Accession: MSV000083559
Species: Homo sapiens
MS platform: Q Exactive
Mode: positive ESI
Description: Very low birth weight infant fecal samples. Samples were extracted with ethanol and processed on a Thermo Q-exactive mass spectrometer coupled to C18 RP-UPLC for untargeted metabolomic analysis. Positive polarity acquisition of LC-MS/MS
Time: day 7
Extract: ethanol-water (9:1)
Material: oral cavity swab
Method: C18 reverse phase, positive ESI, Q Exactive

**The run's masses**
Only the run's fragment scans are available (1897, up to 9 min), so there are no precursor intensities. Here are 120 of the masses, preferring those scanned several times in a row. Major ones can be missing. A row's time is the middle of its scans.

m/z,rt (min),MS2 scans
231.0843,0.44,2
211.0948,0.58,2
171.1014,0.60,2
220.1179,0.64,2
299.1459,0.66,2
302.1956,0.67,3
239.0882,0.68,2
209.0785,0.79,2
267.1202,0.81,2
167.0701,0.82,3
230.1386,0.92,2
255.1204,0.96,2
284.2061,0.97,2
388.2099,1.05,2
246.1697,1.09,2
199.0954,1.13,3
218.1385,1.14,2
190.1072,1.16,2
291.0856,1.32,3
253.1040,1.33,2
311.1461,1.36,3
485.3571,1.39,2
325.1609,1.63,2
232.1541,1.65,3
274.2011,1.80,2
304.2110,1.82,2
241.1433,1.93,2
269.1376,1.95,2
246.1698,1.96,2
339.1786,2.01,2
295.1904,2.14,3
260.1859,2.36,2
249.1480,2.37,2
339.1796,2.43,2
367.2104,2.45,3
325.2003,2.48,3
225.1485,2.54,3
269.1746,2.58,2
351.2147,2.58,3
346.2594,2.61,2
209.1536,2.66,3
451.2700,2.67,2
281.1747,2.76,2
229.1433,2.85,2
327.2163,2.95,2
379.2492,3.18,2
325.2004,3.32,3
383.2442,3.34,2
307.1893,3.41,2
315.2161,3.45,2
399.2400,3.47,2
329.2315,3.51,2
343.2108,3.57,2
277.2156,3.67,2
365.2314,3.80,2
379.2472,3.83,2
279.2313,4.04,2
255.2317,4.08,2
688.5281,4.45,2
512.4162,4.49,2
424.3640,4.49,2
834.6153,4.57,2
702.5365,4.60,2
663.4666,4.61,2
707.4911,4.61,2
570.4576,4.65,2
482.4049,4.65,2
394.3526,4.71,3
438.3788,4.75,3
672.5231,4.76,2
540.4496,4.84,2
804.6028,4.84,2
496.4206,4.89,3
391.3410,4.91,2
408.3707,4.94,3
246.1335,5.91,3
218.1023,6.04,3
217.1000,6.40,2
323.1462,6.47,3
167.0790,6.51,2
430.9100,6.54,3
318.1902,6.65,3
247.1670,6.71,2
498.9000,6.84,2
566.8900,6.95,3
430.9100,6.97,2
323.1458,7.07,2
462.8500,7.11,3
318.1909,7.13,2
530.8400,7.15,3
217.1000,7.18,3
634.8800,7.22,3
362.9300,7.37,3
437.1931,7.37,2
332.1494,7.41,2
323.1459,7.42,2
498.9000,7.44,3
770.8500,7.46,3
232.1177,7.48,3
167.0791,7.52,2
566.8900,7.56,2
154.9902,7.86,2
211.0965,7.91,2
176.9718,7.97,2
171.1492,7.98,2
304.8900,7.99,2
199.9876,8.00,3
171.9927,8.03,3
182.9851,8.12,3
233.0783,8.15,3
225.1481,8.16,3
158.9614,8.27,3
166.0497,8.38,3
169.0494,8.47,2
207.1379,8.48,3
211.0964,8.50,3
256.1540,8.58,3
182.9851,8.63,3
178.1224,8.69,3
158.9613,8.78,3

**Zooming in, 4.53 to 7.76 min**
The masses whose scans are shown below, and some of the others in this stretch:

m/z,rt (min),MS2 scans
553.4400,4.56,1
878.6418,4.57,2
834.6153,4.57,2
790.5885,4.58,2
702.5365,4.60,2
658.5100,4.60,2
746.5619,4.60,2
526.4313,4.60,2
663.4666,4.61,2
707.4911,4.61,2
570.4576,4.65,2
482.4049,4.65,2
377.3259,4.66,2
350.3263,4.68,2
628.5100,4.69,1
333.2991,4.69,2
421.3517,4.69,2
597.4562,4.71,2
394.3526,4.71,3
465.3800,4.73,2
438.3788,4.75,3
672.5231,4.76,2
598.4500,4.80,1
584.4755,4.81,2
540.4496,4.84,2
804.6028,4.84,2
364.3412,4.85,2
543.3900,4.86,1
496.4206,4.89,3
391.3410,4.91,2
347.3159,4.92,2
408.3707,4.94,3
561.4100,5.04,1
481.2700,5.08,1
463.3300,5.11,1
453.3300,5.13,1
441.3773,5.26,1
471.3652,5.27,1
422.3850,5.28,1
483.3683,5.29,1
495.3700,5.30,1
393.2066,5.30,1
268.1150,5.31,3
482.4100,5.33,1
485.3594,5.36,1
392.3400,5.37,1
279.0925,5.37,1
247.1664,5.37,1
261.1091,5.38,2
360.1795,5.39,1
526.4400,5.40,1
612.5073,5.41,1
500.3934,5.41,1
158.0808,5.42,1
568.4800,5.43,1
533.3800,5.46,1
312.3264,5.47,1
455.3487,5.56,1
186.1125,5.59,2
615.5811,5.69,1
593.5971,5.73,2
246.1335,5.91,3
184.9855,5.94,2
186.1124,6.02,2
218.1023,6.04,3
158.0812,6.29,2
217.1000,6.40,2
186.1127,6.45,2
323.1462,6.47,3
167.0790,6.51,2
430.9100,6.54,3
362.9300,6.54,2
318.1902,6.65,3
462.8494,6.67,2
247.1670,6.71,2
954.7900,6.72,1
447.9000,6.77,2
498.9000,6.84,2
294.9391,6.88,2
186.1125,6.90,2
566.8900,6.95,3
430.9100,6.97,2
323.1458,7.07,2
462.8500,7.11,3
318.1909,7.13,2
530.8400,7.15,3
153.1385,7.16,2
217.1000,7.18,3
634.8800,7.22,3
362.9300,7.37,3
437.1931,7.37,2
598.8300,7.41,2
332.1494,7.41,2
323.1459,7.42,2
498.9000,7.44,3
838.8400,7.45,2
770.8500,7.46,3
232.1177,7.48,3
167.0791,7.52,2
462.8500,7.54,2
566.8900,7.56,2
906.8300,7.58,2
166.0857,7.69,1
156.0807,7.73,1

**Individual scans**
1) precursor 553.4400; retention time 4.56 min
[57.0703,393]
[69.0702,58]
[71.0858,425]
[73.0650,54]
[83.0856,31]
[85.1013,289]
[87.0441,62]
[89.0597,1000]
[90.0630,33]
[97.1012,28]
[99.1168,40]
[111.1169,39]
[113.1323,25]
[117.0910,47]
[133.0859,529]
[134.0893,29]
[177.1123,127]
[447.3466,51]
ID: Low-mass fragments fit 89.0597 C4H9O2+, 87.0441 C4H7O2+, 85.1013 C6H13+, 73.0650 C4H9O+, 71.0858 C5H11+, 69.0702 C5H9+, 57.0703 C4H9+. Often a marker: 89.0597 (polyethylene glycol unit); isomers are possible. Formula candidates: C28H61N2O8+, score 0.12.

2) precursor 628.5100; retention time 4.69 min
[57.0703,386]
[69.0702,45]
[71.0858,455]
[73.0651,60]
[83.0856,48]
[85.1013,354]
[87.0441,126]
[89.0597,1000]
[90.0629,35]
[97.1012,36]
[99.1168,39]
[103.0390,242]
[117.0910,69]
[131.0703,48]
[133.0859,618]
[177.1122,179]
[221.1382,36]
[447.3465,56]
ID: Low-mass fragments fit 103.0390 C4H7O3+, 89.0597 C4H9O2+, 87.0441 C4H7O2+, 85.1013 C6H13+, 73.0651 C4H9O+, 71.0858 C5H11+, 57.0703 C4H9+. Often a marker: 89.0597 (polyethylene glycol unit); isomers are possible.

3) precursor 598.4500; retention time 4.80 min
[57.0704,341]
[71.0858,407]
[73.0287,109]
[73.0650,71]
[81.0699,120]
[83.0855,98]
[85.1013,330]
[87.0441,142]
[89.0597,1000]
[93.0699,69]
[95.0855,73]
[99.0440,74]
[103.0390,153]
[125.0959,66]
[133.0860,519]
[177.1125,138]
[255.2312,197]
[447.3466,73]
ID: Tentatively CCCCCCCCCCCCCC(=O)OCCOCCOCCOCCOCCOCCOCCOCCO or a related isomer (C30H60O10, [M+NH4]+). This scan alone may not settle the call. (p = 0.55).
Peaks: 57.0704: C4H9+; 71.0858: C5H11+; 73.0287: C3H5O2+; 73.0650: C4H9O+; 81.0699: C6H9+; 83.0855: C6H11+; 85.1013: C6H13+; 87.0441: C4H7O2+; 89.0597: C4H9O2+; 93.0699: C7H9+; 95.0855: C7H11+; 99.0440: C5H7O2+; 103.0390: C4H7O3+; 133.0860: C6H13O3+; 177.1125: C8H17O4+; 255.2312: C16H31O2+

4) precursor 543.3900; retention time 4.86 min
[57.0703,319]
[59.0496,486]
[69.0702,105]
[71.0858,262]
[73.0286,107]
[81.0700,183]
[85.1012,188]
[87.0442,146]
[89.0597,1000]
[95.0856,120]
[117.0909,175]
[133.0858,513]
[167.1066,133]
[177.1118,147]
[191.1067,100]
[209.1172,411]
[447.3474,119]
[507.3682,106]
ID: Neutral losses: 2 H2O to 507.3682. Formula candidates: C30H55O8+, score 0.51. If right, neutral C30H54O8, [M+H]+. Under C30H55O8+: assigned product ions: 507.3682 C30H51O6+, 447.3474 C28H47O4+, 209.1172 C12H17O3+, 191.1067 C12H15O2+, 167.1066 C10H15O2+, 117.0909 C6H13O2+, 95.0856 C7H11+, 87.0442 C4H7O2+, 85.1012 C6H13+, 81.0700 C6H9+, 73.0286 C3H5O2+, 71.0858 C5H11+, 69.0702 C5H9+, 59.0496 C3H7O+, 57.0703 C4H9+.

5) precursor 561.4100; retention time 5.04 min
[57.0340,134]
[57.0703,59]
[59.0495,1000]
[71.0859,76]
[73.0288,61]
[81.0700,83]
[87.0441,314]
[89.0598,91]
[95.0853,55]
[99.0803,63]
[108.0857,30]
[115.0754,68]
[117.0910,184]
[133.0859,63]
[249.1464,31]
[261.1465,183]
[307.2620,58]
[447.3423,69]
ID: Low-mass fragments fit 95.0853 C7H11+, 89.0598 C4H9O2+, 87.0441 C4H7O2+, 81.0700 C6H9+, 73.0288 C3H5O2+, 71.0859 C5H11+, 59.0495 C3H7O+, 57.0703 C4H9+, 57.0340 C3H5O+.

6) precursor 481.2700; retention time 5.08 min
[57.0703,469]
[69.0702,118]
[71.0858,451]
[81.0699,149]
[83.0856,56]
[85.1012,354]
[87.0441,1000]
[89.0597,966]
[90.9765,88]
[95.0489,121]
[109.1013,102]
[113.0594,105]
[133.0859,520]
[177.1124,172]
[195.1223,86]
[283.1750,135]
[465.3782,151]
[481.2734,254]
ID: Low-mass fragments fit 109.1013 C8H13+, 89.0597 C4H9O2+, 87.0441 C4H7O2+, 85.1012 C6H13+, 83.0856 C6H11+, 81.0699 C6H9+, 71.0858 C5H11+, 69.0702 C5H9+, 57.0703 C4H9+. Often a marker: 89.0597 (polyethylene glycol unit); isomers are possible.

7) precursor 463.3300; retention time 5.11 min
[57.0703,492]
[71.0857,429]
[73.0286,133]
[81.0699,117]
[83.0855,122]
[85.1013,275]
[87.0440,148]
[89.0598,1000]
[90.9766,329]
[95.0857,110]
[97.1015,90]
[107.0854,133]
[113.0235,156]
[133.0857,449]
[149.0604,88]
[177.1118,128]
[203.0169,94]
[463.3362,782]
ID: Low-mass fragments fit 113.0235 C5H5O3+, 107.0854 C8H11+, 97.1015 C7H13+, 95.0857 C7H11+, 89.0598 C4H9O2+, 87.0440 C4H7O2+, 85.1013 C6H13+, 83.0855 C6H11+, 81.0699 C6H9+, 73.0286 C3H5O2+, 71.0857 C5H11+, 57.0703 C4H9+. Often a marker: 89.0598 (polyethylene glycol unit); isomers are possible.

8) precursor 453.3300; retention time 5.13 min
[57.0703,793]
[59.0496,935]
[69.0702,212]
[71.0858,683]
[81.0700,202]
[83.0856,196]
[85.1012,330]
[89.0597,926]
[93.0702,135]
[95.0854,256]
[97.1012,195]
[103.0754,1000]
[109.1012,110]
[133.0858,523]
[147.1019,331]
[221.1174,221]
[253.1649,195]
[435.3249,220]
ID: Low-mass fragments fit 147.1019 C7H15O3+, 109.1012 C8H13+, 97.1012 C7H13+, 95.0854 C7H11+, 93.0702 C7H9+, 89.0597 C4H9O2+, 85.1012 C6H13+, 83.0856 C6H11+, 81.0700 C6H9+, 71.0858 C5H11+, 69.0702 C5H9+, 59.0496 C3H7O+, 57.0703 C4H9+. Often a marker: 89.0597 (polyethylene glycol unit); isomers are possible. Formula candidates: C25H45N2O5+, score 0.15.

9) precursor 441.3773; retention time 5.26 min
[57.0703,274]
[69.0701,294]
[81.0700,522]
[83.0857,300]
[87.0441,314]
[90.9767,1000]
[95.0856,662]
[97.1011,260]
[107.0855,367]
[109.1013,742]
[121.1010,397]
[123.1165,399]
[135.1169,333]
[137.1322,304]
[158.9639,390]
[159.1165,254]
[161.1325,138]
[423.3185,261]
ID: Low-mass fragments fit 161.1325 C12H17+, 159.1165 C12H15+, 137.1322 C10H17+, 135.1169 C10H15+, 123.1165 C9H15+, 109.1013 C8H13+, 107.0855 C8H11+, 97.1011 C7H13+, 95.0856 C7H11+, 87.0441 C4H7O2+, 83.0857 C6H11+, 81.0700 C6H9+, 69.0701 C5H9+, 57.0703 C4H9+.

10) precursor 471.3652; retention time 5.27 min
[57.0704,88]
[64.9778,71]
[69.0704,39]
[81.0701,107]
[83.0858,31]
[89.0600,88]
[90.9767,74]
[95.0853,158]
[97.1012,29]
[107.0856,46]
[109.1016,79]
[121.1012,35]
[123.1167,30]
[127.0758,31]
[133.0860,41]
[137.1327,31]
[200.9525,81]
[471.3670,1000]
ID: Tentatively CCCCCCCCCCCCCCCOCCOCCOCCOCCOCCO or a related isomer (C25H52O6, [M+Na]+). This ion alone may not settle the call. (p = 0.51).
Peaks: 57.0704: C4H9+; 69.0704: C5H9+; 81.0701: C6H9+; 83.0858: C6H11+; 95.0853: C7H11+; 97.1012: C7H13+; 107.0856: C8H11+; 109.1016: C8H13+; 123.1167: C9H15+; 127.0758: C7H11O2+; 137.1327: C10H17+; 471.3670: C25H52NaO6+ (precursor)

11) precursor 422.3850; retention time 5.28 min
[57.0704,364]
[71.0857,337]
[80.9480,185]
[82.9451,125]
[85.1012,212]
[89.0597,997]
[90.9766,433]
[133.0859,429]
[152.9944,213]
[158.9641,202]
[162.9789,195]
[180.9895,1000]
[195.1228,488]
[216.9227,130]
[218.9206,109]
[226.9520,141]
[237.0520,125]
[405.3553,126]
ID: Ion C23H52NO5+, likely [M+NH4]+ of C23H48O5; structure open. (p = 0.90). Class: Organooxygen compounds. This scan alone may not settle the call.
Peaks: 57.0704: C4H9+; 71.0857: C5H11+; 85.1012: C6H13+; 195.1228: C8H19O5+; 405.3553: C23H49O5+ (NH3 lost)
Structure candidates for C23H48O5 [M+NH4]+, most likely first: 2-[2-[2-(2-pentadecoxyethoxy)ethoxy]ethoxy]ethanol, CCCCCCCCCCCCCCCOCCOCCOCCOCCO (0.43); not listed (0.57)

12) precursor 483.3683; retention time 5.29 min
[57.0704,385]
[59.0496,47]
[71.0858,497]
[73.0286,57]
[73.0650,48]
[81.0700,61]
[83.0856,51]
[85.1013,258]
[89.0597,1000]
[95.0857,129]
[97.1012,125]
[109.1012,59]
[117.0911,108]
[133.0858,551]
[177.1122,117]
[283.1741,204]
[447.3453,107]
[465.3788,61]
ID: Ion formula probably C28H51O6+. This ion alone may not settle the call. (p = 0.69).
Peaks: 57.0704: C4H9+; 59.0496: C3H7O+; 71.0858: C5H11+; 73.0286: C3H5O2+; 73.0650: C4H9O+; 81.0700: C6H9+; 83.0856: C6H11+; 85.1013: C6H13+; 95.0857: C7H11+; 97.1012: C7H13+; 109.1012: C8H13+; 117.0911: C6H13O2+; 447.3453: C28H47O4+ (2 H2O lost)

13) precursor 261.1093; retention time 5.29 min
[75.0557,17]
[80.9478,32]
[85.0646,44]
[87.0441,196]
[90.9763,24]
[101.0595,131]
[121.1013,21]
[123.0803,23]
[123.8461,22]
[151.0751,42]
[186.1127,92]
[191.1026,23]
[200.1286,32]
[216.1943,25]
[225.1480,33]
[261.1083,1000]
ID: Low-mass fragments fit 87.0441 C4H7O2+, 75.0557 C2H7N2O+. Formula candidates: C10H17N2O6+, score 0.09.

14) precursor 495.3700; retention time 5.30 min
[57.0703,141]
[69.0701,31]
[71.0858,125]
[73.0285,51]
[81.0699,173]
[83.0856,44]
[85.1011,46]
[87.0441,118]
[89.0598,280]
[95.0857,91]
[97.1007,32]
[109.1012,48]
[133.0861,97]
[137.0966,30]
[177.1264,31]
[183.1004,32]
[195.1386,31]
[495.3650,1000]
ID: Low-mass fragments fit 137.0966 C9H13O+, 133.0861 C6H13O3+, 109.1012 C8H13+, 97.1007 C7H13+, 95.0857 C7H11+, 89.0598 C4H9O2+, 87.0441 C4H7O2+, 85.1011 C6H13+, 83.0856 C6H11+, 81.0699 C6H9+, 73.0285 C3H5O2+, 71.0858 C5H11+, 69.0701 C5H9+, 57.0703 C4H9+. Often a marker: 133.0861 (polyethylene glycol unit), 89.0598 (polyethylene glycol unit); isomers are possible. Formula candidates: C29H51O6+, score 0.36.

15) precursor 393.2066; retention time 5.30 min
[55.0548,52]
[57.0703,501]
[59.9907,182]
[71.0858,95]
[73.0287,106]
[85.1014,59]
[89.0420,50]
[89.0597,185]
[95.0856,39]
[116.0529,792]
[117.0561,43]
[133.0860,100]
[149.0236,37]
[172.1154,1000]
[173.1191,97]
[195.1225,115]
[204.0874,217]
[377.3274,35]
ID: Ion C18H37N2OS3+, likely [M+H]+ of C18H36N2OS3; structure open. This scan alone may not settle the call. (p = 0.82).
Peaks: 55.0548: C4H7+; 57.0703: C4H9+; 59.9907: CH2NS+; 71.0858: C5H11+; 85.1014: C6H13+; 89.0420: C4H9S+; 116.0529: C5H10NS+; 172.1154: C9H18NS+; 204.0874: C9H18NS2+ (C9H19NOS lost)
Structure candidates for C18H36N2OS3 [M+H]+, most likely first: CCCCN(CCCC)C(=O)SSC(=S)N(CCCC)CCCC (in silico) (0.13); not listed (0.87)

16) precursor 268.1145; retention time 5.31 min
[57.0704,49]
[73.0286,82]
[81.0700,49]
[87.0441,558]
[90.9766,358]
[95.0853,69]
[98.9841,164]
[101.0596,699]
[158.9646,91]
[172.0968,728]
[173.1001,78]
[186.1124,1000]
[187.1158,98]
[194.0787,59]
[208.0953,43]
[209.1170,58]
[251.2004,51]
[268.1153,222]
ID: Low-mass fragments fit 95.0853 C7H11+, 87.0441 C4H7O2+, 73.0286 C3H5O2+.

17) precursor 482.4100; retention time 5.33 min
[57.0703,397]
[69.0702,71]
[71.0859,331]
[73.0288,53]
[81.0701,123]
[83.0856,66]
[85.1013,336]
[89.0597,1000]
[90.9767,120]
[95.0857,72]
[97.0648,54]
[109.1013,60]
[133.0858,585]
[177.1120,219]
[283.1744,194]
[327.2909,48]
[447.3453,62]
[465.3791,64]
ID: Low-mass fragments fit 109.1013 C8H13+, 95.0857 C7H11+, 89.0597 C4H9O2+, 85.1013 C6H13+, 83.0856 C6H11+, 81.0701 C6H9+, 73.0288 C3H5O2+, 71.0859 C5H11+, 69.0702 C5H9+, 57.0703 C4H9+. Often a marker: 89.0597 (polyethylene glycol unit); isomers are possible.

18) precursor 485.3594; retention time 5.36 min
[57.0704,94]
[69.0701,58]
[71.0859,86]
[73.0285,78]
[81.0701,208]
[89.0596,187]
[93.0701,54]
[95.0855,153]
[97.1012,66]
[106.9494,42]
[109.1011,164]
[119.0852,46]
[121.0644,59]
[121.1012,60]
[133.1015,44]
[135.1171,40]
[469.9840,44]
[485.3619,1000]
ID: Ion formula probably C29H50NaO4+. (p = 0.56).
Peaks: 57.0704: C4H9+; 69.0701: C5H9+; 71.0859: C5H11+; 73.0285: C3H5O2+; 81.0701: C6H9+; 93.0701: C7H9+; 95.0855: C7H11+; 97.1012: C7H13+; 109.1011: C8H13+; 119.0852: C9H11+; 121.0644: C8H9O+; 133.1015: C10H13+; 135.1171: C10H15+; 485.3619: C29H50NaO4+ (precursor)
Structure candidates for C29H50O4 [M+Na]+, most likely first: Cc1c(C)c2c(c(C(O)O)c1O)CCC(C)(CCCC(C)CCCC(C)CCCC(C)C)O2 (0.08); COc1c(O)c(C)c2c(c1OC)OC(C)(CCCC(C)CCCC(C)CCCC(C)C)CC2 (0.06); COc1c(O)c(C)c(CC=C(C)CCCC(C)CCCC(C)CCCC(C)C)c(O)c1OC (0.06); not listed (0.80)

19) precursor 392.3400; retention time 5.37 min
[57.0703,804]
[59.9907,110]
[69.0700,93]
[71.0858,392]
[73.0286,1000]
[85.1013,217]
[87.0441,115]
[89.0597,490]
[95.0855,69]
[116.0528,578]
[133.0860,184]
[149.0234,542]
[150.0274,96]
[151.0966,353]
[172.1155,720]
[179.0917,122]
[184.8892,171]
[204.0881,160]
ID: Ion C21H46NO5+, likely [M+NH4]+ of C21H42O5; structure open. (p = 0.76).
Peaks: 57.0703: C4H9+; 69.0700: C5H9+; 71.0858: C5H11+; 73.0286: C3H5O2+; 85.1013: C6H13+; 87.0441: C4H7O2+; 95.0855: C7H11+; 151.0966: C6H15O4+; 179.0917: C7H15O5+
Structure candidates for C21H42O5 [M+NH4]+, most likely first: CCCCCCCCCCCCCCOCCOCCOCCOC=O (in silico) (0.17); not listed (0.83)

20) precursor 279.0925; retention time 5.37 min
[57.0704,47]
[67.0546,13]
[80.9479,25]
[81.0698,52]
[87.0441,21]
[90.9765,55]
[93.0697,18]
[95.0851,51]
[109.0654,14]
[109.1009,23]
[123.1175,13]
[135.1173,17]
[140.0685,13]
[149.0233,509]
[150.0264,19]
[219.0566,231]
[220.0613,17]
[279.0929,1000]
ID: The ion is C18H16OP+.

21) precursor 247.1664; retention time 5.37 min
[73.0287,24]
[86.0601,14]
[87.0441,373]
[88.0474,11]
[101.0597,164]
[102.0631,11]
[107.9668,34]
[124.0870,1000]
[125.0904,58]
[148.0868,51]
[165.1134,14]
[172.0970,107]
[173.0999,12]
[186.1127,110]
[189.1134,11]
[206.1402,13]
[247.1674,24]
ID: Ion formula probably C12H19N6+. This ion alone may not settle the call. (p = 0.72).
Peaks: 124.0870: C6H10N3+ (C6H9N3 lost); 148.0868: C8H10N3+ (C4H9N3 lost); 247.1674: C12H19N6+ (precursor)

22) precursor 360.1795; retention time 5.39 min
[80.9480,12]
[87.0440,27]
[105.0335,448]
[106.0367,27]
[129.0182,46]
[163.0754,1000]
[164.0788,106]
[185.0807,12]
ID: [M+NH4]+ of C20H22O5; best candidate, uncertain: Di(propylene glycol) dibenzoate, CC(COCC(C)OC(=O)c1ccccc1)OC(=O)c1ccccc1. (p = 0.63). Class: Benzene and substituted derivatives.
Peaks: 105.0335: C7H5O+; 129.0182: C5H5O4+; 163.0754: C10H11O2+ (C10H15NO3 lost)
Structure candidates for C20H22O5 [M+NH4]+, most likely first: Di(propylene glycol) dibenzoate, CC(COCC(C)OC(=O)c1ccccc1)OC(=O)c1ccccc1 (0.63); 2-(2-benzoyloxypropoxy)propyl benzoate, CC(COC(=O)c1ccccc1)OCC(C)OC(=O)c1ccccc1 (0.14); 2-(1-benzoyloxypropan-2-yloxy)propyl benzoate, CC(COC(=O)c1ccccc1)OC(C)COC(=O)c1ccccc1 (0.06); 3-(3-benzoyloxypropoxy)propyl benzoate, O=C(OCCCOCCCOC(=O)c1ccccc1)c1ccccc1 (0.04); not listed (0.13)

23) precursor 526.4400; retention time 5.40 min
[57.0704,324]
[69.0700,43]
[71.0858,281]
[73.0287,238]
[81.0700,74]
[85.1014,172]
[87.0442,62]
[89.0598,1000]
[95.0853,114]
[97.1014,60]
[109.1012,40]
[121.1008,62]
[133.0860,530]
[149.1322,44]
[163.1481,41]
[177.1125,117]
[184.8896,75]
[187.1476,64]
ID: Low-mass fragments fit 97.1014 C7H13+, 95.0853 C7H11+, 89.0598 C4H9O2+, 87.0442 C4H7O2+, 85.1014 C6H13+, 81.0700 C6H9+, 73.0287 C3H5O2+, 71.0858 C5H11+, 57.0704 C4H9+. Often a marker: 89.0598 (polyethylene glycol unit); isomers are possible.

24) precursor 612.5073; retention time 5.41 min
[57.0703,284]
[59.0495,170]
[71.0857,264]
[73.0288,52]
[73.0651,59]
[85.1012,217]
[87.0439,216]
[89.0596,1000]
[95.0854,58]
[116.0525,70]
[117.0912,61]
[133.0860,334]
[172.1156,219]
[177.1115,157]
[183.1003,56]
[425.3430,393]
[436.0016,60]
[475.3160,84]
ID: Ion C32H70NO9+, likely [M+NH4]+ of C32H66O9; structure open. (p = 0.82).
Peaks: 57.0703: C4H9+; 59.0495: C3H7O+; 71.0857: C5H11+; 73.0288: C3H5O2+; 73.0651: C4H9O+; 85.1012: C6H13+; 87.0439: C4H7O2+; 95.0854: C7H11+; 117.0912: C6H13O2+
Structure candidates for C32H66O9 [M+NH4]+, most likely first: CCCCCCCCCCCCCCCCOCCOCCOCCOCCOCCOCCOCCOCCO (0.47); not listed (0.53)

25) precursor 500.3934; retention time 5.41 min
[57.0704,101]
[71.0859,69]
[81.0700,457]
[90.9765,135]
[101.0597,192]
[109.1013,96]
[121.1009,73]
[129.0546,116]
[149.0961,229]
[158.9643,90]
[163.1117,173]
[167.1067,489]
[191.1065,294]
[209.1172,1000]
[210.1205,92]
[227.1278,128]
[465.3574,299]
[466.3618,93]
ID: Ion C28H54NO6+, likely [M+NH4]+ of C28H50O6; structure open. This scan alone may not settle the call. (p = 0.84).
Peaks: 57.0704: C4H9+; 71.0859: C5H11+; 81.0700: C6H9+; 101.0597: C5H9O2+; 109.1013: C8H13+; 129.0546: C6H9O3+; 149.0961: C10H13O+; 163.1117: C11H15O+; 167.1067: C10H15O2+; 191.1065: C12H15O2+; 209.1172: C12H17O3+; 227.1278: C12H19O4+; 465.3574: C28H49O5+ (H2O + NH3 lost)

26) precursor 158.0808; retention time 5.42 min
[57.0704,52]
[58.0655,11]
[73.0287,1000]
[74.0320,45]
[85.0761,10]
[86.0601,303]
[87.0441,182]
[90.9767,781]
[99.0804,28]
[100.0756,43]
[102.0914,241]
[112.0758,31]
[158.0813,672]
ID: Ion formula probably C7H12NO3+. (p = 0.81).
Peaks: 57.0704: C4H9+ (C3H3NO3 lost); 73.0287: C3H5O2+ (C4H7NO lost); 86.0601: C4H8NO+ (C3H4O2 lost); 87.0441: C4H7O2+ (C3H5NO lost); 100.0756: C5H10NO+ (C2H2O2 lost); 102.0914: C5H12NO+ (C2O2 lost); 158.0813: C7H12NO3+ (precursor)

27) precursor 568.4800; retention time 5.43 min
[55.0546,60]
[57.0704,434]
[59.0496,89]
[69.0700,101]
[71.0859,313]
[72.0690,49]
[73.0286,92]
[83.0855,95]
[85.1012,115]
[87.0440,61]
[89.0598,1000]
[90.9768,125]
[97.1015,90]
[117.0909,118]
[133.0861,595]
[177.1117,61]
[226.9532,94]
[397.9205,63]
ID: Tentatively CCCCCCCCCCCCCCCCOCCOCCOCCOCCOCCOCCOCCO or a related isomer (C30H62O8, [M+NH4]+). (p = 0.64).
Peaks: 55.0546: C4H7+; 57.0704: C4H9+; 59.0496: C3H7O+; 69.0700: C5H9+; 71.0859: C5H11+; 73.0286: C3H5O2+; 83.0855: C6H11+; 85.1012: C6H13+; 87.0440: C4H7O2+; 97.1015: C7H13+; 117.0909: C6H13O2+

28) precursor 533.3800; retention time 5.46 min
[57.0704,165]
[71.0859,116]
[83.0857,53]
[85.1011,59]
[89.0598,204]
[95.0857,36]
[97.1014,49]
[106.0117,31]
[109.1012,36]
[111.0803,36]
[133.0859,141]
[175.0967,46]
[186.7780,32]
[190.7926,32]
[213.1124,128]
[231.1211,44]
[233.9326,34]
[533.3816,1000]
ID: Ion C30H54NaO6+, likely [M+Na]+ of C30H54O6; structure open. This scan alone may not settle the call. (p = 0.86).
Peaks: 57.0704: C4H9+; 71.0859: C5H11+; 83.0857: C6H11+; 85.1011: C6H13+; 95.0857: C7H11+; 97.1014: C7H13+; 109.1012: C8H13+; 111.0803: C7H11O+; 175.0967: C8H15O4+; 213.1124: C11H17O4+; 231.1211: C9H20NaO5+; 533.3816: C30H54NaO6+ (precursor)

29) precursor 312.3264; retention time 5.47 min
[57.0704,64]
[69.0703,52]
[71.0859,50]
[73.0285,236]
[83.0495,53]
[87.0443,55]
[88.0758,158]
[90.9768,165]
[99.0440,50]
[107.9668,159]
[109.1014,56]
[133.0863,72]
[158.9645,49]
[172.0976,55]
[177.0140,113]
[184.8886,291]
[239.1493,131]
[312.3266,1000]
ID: Ion formula probably C20H42NO+.

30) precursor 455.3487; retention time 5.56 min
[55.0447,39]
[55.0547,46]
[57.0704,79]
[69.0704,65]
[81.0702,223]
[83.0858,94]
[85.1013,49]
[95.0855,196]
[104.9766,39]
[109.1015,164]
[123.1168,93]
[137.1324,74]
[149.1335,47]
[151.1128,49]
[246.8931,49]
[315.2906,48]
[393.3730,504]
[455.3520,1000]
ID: Ion formula probably C30H47O3+. This scan alone may not settle the call. (p = 0.82).
Peaks: 55.0547: C4H7+; 57.0704: C4H9+; 69.0704: C5H9+; 81.0702: C6H9+; 83.0858: C6H11+; 85.1013: C6H13+; 95.0855: C7H11+; 109.1015: C8H13+; 123.1168: C9H15+; 137.1324: C10H17+; 149.1335: C11H17+; 315.2906: C19H39O3+ (C11H8 lost); 455.3520: C30H47O3+ (precursor)

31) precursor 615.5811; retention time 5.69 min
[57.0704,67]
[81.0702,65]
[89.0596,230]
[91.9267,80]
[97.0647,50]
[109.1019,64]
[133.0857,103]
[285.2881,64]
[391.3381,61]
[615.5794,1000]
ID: Tentatively CCCCCCCCCCCCCCCCCC(=O)NCCNC(=O)CCCCCCCCCCCCCCCCC or a related isomer (C38H76N2O2, [M+Na]+). (p = 0.69). Class: Fatty Acyls. This ion alone may not settle the call.
Peaks: 57.0704: C4H9+; 81.0702: C6H9+; 97.0647: C6H9O+; 109.1019: C8H13+; 615.5794: C38H76N2NaO2+ (precursor)

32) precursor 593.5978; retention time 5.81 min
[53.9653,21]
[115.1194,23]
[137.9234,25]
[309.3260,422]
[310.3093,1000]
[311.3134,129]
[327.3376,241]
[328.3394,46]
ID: Elutes with scan 31, and together they fit one molecule, C38H76N2O2, as [M+Na]+ there and [M+H]+ here. Likely CCCCCCCCCCCCCCCCCC(=O)NCCNC(=O)CCCCCCCCCCCCCCCCC or a close isomer (C38H76N2O2, [M+H]+). (p = 0.75).
Peaks: 309.3260: C20H41N2+; 310.3093: C20H40NO+; 327.3376: C20H43N2O+

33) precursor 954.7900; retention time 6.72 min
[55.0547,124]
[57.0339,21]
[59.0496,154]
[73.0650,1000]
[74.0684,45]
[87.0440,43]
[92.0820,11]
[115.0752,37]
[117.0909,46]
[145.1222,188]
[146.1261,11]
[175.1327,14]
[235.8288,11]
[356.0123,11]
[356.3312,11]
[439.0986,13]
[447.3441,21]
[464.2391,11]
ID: Low-mass fragments fit 73.0650 C4H9O+, 59.0496 C3H7O+, 55.0547 C4H7+.

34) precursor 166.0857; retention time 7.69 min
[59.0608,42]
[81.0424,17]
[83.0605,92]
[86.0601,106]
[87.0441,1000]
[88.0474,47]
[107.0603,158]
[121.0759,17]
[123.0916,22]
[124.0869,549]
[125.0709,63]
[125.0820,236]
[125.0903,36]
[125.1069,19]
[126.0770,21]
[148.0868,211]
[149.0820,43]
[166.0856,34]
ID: Ion formula probably C9H12NO2+.

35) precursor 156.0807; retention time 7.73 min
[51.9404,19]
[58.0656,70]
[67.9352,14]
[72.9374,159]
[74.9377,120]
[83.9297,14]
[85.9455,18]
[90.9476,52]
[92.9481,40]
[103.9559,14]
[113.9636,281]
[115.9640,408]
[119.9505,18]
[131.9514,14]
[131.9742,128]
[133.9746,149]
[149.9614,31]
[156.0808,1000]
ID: Reads as inorganic or metal-containing ion. (p = 0.80)

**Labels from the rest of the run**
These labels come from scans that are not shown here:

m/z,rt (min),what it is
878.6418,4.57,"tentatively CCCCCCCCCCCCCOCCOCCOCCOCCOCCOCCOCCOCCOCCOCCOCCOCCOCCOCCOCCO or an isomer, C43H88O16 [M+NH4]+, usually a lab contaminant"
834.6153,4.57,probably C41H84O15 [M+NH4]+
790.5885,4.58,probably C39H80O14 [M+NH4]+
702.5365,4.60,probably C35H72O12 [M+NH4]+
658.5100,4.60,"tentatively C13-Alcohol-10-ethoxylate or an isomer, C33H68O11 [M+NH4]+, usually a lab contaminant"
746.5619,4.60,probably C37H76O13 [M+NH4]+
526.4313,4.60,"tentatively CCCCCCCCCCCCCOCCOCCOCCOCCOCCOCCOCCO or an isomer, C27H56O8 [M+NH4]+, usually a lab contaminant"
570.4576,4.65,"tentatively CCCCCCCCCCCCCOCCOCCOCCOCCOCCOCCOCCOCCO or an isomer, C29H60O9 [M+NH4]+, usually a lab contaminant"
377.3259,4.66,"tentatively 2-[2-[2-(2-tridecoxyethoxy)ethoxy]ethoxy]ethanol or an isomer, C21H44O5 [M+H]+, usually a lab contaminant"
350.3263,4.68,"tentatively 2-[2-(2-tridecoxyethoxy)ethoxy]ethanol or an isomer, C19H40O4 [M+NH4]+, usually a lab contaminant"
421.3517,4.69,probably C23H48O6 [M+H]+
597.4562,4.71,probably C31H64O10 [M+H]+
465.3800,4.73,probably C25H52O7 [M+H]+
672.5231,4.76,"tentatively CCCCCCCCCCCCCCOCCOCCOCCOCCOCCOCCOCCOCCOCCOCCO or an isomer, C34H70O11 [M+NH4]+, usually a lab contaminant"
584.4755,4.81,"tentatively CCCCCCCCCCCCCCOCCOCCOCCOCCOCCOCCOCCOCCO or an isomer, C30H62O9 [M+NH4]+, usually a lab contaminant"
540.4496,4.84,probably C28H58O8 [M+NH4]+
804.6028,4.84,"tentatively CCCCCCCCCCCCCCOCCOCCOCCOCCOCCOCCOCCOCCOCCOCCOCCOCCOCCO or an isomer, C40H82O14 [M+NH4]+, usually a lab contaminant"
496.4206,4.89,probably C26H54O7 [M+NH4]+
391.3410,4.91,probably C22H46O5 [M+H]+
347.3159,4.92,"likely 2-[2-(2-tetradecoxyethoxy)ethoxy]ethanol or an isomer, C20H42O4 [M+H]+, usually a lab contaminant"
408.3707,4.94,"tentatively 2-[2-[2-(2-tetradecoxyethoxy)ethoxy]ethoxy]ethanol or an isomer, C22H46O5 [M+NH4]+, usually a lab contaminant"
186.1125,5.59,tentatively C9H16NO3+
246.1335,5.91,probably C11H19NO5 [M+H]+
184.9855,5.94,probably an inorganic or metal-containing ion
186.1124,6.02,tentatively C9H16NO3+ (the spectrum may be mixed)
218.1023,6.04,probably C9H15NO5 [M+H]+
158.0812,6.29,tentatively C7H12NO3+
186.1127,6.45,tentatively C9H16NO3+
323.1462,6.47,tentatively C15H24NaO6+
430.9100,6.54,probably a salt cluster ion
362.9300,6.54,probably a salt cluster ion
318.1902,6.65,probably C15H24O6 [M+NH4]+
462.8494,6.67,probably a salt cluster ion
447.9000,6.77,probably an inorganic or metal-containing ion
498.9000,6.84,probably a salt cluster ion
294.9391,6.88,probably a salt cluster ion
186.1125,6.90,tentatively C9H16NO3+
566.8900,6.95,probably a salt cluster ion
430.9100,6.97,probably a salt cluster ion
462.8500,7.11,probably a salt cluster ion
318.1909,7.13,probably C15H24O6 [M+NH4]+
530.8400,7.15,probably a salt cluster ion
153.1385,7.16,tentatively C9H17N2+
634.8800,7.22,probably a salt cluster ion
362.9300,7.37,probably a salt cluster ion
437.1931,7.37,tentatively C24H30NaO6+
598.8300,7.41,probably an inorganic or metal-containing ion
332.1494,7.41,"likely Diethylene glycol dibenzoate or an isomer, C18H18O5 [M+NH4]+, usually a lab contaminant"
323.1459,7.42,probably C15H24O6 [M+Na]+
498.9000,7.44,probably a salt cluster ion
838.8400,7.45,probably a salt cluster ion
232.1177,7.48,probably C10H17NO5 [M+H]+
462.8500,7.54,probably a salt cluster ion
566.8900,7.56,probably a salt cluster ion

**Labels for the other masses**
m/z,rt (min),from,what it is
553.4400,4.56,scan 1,no label
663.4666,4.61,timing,"probably [M+Na]+ of the molecule that gives 658.5100 (tentatively C13-Alcohol-10-ethoxylate or an isomer), usually a lab contaminant"
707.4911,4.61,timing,probably [M+Na]+ of the molecule that gives 702.5365 (C35H72O12)
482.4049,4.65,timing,probably [M+NH4]+ of the molecule that gives 465.3800 (C25H52O7)
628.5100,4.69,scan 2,no label
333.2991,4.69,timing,"probably [M+H]+ of the molecule that gives 350.3263 (tentatively 2-[2-(2-tridecoxyethoxy)ethoxy]ethanol or an isomer), usually a lab contaminant"
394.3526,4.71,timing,"probably [M+NH4]+ of the molecule that gives 377.3259 (C21H44O5), usually a lab contaminant"
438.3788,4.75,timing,probably [M+NH4]+ of the molecule that gives 421.3517 (C23H48O6)
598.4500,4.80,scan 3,"tentatively CCCCCCCCCCCCCC(=O)OCCOCCOCCOCCOCCOCCOCCOCCO or an isomer, C30H60O10 [M+NH4]+, usually a lab contaminant"
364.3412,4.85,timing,"probably [M+NH4]+ of the molecule that gives 347.3159 (likely 2-[2-(2-tetradecoxyethoxy)ethoxy]ethanol or an isomer), usually a lab contaminant"
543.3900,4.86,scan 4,no label
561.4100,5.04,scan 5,no label
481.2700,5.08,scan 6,no label
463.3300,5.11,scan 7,no label
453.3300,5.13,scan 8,no label
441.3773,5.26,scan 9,no label
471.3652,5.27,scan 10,"tentatively CCCCCCCCCCCCCCCOCCOCCOCCOCCOCCO or an isomer, C25H52O6 [M+Na]+, usually a lab contaminant"
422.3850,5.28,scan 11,probably C23H48O5 [M+NH4]+
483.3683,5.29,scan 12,tentatively C28H51O6+
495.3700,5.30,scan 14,no label
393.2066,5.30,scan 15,probably C18H36N2OS3 [M+H]+
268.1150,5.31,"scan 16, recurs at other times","no label (perhaps background, or a peak's tail)"
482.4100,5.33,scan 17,no label
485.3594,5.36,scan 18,tentatively C29H50NaO4+
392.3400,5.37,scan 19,probably C21H42O5 [M+NH4]+
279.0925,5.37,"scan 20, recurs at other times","probably C18H16OP+ (perhaps background, or a peak's tail)"
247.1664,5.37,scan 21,tentatively C12H19N6+
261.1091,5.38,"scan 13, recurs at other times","no label (perhaps background, or a peak's tail)"
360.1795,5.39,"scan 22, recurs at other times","tentatively Di(propylene glycol) dibenzoate, C20H22O5 [M+NH4]+, usually a lab contaminant (perhaps background, or a peak's tail)"
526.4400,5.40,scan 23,no label
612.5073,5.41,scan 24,probably C32H66O9 [M+NH4]+
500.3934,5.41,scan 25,probably C28H50O6 [M+NH4]+
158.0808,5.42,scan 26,tentatively C7H12NO3+
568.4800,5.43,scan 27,"tentatively CCCCCCCCCCCCCCCCOCCOCCOCCOCCOCCOCCOCCO or an isomer, C30H62O8 [M+NH4]+, usually a lab contaminant"
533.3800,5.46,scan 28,probably C30H54O6 [M+Na]+
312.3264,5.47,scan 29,tentatively C20H42NO+
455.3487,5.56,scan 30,tentatively C30H47O3+
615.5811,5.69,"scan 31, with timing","probably [M+Na]+ of the molecule that gives 593.5971 (C38H76N2O2), usually a lab contaminant"
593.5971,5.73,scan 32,"likely CCCCCCCCCCCCCCCCCC(=O)NCCNC(=O)CCCCCCCCCCCCCCCCC or an isomer, C38H76N2O2 [M+H]+, usually a lab contaminant"
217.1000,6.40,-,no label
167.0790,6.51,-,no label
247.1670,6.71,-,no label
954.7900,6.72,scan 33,no label
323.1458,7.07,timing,probably [M+Na]+ of the molecule that gives 318.1909 (C15H24O6)
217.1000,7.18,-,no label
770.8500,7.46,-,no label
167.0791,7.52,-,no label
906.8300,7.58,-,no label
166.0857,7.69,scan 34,tentatively C9H12NO2+
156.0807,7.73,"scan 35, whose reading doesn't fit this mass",no label

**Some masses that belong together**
- At 4.60 min, 2 masses probably come from one molecule, C35H72O12: 702.5365 [M+NH4]+ and 707.4911 [M+Na]+.
- At 4.60 min, 2 masses probably come from one molecule, tentatively C13-Alcohol-10-ethoxylate or an isomer (C33H68O11), usually a lab contaminant: 658.5100 [M+NH4]+ and 663.4666 [M+Na]+.
- At 4.66 min, 2 masses probably come from one molecule, tentatively 2-[2-[2-(2-tridecoxyethoxy)ethoxy]ethoxy]ethanol or an isomer (C21H44O5), usually a lab contaminant: 377.3259 [M+H]+ and 394.3526 [M+NH4]+.
- At 4.68 min, 2 masses probably come from one molecule, tentatively 2-[2-(2-tridecoxyethoxy)ethoxy]ethanol or an isomer (C19H40O4), usually a lab contaminant: 350.3263 [M+NH4]+ and 333.2991 [M+H]+.
- At 4.69 min, 2 masses probably come from one molecule, C23H48O6: 421.3517 [M+H]+ and 438.3788 [M+NH4]+.
- At 4.73 min, 2 masses probably come from one molecule, C25H52O7: 465.3800 [M+H]+ and 482.4049 [M+NH4]+.
- At 4.92 min, 2 masses probably come from one molecule, likely 2-[2-(2-tetradecoxyethoxy)ethoxy]ethanol or an isomer (C20H42O4), usually a lab contaminant: 347.3159 [M+H]+ and 364.3412 [M+NH4]+.
- At 5.73 min, 2 masses probably come from one molecule, likely CCCCCCCCCCCCCCCCCC(=O)NCCNC(=O)CCCCCCCCCCCCCCCCC or an isomer (C38H76N2O2), usually a lab contaminant: 593.5971 [M+H]+ and 615.5811 [M+Na]+.
- At 7.13 min, 2 masses probably come from one molecule, C15H24O6: 318.1909 [M+NH4]+ and 323.1458 [M+Na]+.